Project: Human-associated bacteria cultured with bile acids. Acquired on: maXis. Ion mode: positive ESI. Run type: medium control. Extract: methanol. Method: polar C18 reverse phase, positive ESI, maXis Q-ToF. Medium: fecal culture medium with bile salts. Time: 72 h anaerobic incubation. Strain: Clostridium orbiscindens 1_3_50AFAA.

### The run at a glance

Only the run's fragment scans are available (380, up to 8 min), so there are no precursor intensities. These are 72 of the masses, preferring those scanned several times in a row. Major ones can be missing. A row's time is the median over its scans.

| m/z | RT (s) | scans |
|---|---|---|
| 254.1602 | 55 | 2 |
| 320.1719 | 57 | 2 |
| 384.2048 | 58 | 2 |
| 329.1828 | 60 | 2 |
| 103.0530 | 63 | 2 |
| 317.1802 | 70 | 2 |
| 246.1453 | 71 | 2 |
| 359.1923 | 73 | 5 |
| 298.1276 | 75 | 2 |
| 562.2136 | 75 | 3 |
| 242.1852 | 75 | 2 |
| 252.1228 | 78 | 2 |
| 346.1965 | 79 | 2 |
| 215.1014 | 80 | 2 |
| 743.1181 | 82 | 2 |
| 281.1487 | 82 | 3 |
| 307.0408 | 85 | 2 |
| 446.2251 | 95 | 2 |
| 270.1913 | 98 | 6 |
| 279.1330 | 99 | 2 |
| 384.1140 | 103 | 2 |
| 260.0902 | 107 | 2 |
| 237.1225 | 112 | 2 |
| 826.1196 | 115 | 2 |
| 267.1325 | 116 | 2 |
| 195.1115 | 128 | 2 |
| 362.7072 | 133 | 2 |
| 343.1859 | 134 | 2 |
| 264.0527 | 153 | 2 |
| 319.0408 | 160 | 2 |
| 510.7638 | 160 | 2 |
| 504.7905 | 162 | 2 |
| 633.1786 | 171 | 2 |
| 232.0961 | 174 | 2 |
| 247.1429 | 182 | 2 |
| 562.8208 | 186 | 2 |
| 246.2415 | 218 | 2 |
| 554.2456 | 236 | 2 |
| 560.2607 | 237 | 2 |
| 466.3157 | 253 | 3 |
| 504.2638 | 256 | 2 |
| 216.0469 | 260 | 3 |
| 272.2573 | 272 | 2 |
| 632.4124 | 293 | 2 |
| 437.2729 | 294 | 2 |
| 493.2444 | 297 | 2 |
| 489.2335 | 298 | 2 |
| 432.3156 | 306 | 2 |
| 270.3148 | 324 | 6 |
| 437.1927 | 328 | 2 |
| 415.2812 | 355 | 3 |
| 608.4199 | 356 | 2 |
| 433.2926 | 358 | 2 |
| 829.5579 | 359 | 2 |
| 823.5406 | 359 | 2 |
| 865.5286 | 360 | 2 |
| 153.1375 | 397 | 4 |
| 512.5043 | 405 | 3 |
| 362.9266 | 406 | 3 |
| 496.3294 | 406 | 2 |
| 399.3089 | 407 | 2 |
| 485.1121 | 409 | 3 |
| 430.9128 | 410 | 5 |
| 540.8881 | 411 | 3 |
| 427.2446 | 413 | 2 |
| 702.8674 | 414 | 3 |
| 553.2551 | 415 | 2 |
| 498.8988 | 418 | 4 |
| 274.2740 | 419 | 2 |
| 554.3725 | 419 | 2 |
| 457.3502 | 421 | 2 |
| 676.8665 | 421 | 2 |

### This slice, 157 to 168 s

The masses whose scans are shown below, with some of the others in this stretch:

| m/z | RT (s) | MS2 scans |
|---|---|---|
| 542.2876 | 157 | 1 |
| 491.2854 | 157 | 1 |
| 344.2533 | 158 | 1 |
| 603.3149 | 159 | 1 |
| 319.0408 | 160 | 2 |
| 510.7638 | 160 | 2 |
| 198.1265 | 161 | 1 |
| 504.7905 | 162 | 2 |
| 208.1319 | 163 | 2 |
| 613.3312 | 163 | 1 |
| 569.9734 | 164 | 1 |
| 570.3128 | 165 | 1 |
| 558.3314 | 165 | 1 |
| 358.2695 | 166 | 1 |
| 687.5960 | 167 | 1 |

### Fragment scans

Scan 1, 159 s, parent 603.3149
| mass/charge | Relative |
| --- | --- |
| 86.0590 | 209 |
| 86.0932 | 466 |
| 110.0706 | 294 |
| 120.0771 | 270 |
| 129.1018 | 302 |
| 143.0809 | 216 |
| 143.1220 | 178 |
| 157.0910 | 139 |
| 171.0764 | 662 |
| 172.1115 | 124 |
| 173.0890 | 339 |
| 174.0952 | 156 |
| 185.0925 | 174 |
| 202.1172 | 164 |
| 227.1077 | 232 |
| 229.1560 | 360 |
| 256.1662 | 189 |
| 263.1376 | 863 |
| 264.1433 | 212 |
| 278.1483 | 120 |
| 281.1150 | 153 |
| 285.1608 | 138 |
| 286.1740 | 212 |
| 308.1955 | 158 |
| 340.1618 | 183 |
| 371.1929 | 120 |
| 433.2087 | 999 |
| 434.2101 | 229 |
C29H43N6O8+; most likely C29H42N6O8 as [M+H]+. No structure assigned. Likely class: Carboxylic acids and derivatives. A better scan would help confirm this.
Peak formulas, by exact mass: 110.0706 = C5H8N3+; 120.0771 = C3H10N3O2+; 129.1018 = C6H13N2O+; 143.0809 = C6H11N2O2+; 171.0764 = C7H11N2O3+; 172.1115 = C12H14N+; 185.0925 = C8H13N2O3+; 227.1077 = C15H15O2+; 229.1560 = C11H21N2O3+; 256.1662 = C12H22N3O3+; 281.1150 = C14H13N6O+; 285.1608 = C17H21N2O2+; 286.1740 = C11H22N6O3+•; 340.1618 = C14H22N5O5+; 371.1929 = C16H27N4O6+; 433.2087 = C21H29N4O6+

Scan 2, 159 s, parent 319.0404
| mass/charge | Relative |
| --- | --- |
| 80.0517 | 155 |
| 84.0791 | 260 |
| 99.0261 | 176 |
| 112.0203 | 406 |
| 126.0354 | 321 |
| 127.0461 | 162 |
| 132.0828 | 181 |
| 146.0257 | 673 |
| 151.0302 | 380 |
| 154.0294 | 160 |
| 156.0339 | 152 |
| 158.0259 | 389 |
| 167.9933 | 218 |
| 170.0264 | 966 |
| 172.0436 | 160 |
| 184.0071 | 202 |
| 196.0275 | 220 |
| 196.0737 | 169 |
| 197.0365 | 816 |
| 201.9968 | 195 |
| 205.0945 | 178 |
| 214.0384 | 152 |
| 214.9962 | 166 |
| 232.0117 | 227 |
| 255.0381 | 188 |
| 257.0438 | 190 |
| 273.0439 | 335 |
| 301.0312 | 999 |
Tentative composition C11H15N2O5S2+. A better scan would help confirm this.

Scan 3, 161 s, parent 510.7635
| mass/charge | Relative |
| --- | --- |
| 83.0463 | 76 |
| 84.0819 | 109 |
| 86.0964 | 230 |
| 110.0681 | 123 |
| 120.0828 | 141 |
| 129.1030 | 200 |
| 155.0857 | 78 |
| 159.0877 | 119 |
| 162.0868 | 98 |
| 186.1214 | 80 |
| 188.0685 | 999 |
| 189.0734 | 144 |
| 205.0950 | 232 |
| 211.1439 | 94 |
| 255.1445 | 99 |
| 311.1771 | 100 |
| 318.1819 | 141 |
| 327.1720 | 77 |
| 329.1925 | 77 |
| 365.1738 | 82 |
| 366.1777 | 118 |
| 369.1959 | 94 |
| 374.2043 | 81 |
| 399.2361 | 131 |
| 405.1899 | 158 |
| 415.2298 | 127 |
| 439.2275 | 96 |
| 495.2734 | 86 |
Low-mass fragments fit 155.0857 C12H11+, 129.1030 C6H13N2O+, 86.0964 C5H12N+. Commonly read as 86.0964 (leucine or isoleucine immonium), though other structures fit. Formula: undetermined. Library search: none.

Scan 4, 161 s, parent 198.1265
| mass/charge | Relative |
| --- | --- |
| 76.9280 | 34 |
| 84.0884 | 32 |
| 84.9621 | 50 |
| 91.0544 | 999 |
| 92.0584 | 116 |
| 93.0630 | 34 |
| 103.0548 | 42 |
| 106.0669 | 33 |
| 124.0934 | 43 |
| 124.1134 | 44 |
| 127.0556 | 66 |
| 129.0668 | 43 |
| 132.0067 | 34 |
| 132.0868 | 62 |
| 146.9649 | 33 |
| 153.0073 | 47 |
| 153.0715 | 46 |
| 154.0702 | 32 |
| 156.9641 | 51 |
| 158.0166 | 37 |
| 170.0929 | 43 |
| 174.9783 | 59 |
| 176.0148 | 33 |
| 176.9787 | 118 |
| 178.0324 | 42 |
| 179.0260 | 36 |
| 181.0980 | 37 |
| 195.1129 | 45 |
The ion is C14H16N+. A better scan would help confirm this.
Peak formulas, by exact mass: 91.0544 = C7H7+; 103.0548 = C8H7+ (loss of C6H9N)

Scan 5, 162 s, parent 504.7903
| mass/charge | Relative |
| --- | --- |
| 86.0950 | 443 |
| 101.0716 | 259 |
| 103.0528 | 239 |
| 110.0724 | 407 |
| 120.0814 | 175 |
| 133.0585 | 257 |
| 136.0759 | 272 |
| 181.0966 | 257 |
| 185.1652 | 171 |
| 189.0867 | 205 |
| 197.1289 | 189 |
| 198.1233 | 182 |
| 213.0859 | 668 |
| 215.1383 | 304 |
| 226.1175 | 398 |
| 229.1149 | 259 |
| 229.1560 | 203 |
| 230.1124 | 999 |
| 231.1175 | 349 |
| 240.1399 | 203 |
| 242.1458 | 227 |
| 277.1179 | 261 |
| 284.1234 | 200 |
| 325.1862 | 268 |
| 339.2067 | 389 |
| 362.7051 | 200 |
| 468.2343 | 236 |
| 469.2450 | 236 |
Low-mass fragments fit 136.0759 C8H10NO+, 120.0814 C8H10N+, 101.0716 C4H9N2O+. Commonly read as 136.0759 (tyrosine immonium), 120.0814 (phenylalanine immonium), though other structures fit. Formula: undetermined. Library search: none.

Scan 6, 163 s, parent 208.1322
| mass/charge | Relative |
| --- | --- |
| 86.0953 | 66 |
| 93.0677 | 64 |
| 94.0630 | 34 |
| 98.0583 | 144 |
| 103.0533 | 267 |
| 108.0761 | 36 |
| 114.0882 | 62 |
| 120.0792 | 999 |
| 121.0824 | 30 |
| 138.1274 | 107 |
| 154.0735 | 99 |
The ion is C12H18NO2+. A better scan would help confirm this. Much of the strong signal is not assigned to this ion.

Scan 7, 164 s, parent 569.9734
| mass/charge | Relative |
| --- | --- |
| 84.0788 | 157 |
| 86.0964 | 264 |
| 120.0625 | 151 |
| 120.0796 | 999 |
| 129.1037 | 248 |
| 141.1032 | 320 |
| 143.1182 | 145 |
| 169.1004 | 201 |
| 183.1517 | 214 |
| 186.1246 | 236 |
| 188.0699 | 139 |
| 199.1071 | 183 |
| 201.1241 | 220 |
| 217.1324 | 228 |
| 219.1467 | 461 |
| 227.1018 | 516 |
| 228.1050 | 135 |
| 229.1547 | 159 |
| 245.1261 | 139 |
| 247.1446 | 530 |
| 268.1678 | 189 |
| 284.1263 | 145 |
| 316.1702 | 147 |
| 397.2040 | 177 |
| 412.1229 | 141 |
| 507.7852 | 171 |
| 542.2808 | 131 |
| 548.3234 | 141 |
Low-mass fragments fit 169.1004 C13H13+, 143.1182 C7H15N2O+, 86.0964 C5H12N+. Commonly read as 86.0964 (leucine or isoleucine immonium), though other structures fit. Formula: undetermined. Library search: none.

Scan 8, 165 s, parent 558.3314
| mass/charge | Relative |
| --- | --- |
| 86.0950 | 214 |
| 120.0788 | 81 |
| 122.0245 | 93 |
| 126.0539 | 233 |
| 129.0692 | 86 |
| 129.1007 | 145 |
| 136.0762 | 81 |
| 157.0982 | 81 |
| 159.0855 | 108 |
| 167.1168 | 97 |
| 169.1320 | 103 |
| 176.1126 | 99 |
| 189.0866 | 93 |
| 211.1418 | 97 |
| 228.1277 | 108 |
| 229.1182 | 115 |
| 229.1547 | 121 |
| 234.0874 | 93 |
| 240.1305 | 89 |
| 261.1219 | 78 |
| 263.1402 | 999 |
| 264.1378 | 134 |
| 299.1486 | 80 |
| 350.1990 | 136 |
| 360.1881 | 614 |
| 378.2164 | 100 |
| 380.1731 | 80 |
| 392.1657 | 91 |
C29H44N5O6+; most likely C29H43N5O6 as [M+H]+. No structure assigned. A better scan would help confirm this.
Structure candidates for C29H43N5O6 [M+H]+, most likely first: CC(C)C(N)C(=O)NC(C(=O)N1CCCC1C(=O)N1CCCC1C(=O)NC(Cc1ccccc1)C(=O)O)C(C)C, p=0.36; something else, p=0.64
Peak formulas, by exact mass: 122.0245 = C6H4NO2+; 126.0539 = C4H6N4O+•; 129.0692 = C10H9+; 136.0762 = C8H10NO+; 189.0866 = C7H13N2O4+; 229.1182 = C10H17N2O4+; 229.1547 = C11H21N2O3+; 234.0874 = C11H12N3O3+; 240.1305 = C6H18N5O5+; 263.1402 = C14H19N2O3+; 264.1378 = C18H18NO+; 360.1881 = C14H26N5O6+; 378.2164 = C23H28N3O2+

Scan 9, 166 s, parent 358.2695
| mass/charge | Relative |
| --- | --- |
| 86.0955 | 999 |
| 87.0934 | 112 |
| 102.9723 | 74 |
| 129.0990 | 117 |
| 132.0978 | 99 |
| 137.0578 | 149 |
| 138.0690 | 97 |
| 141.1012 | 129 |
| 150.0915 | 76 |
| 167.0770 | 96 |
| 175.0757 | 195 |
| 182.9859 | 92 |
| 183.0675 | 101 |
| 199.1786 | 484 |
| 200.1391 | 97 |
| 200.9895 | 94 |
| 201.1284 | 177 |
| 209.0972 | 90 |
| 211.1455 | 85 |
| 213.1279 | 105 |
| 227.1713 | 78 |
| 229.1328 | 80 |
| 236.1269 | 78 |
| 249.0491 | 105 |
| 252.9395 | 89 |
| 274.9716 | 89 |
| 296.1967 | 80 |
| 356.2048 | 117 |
The ion is C18H36N3O4+. A better scan would help confirm this.

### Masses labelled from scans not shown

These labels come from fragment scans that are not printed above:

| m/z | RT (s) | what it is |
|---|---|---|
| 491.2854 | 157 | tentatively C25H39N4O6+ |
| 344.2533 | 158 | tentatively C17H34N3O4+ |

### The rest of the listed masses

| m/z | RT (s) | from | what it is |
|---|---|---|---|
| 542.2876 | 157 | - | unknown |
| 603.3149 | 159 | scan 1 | probably C29H42N6O8 [M+H]+ |
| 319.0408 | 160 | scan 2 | tentatively C11H15N2O5S2+ |
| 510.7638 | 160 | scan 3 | unknown |
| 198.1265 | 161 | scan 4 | probably C14H16N+ |
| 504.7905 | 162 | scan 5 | unknown |
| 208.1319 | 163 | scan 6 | probably C12H18NO2+ (the spectrum may be mixed) |
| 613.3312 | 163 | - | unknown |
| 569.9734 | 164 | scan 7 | unknown |
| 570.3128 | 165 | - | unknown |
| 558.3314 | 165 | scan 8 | probably C29H43N5O6 [M+H]+ |
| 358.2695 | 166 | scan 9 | probably C18H36N3O4+ |
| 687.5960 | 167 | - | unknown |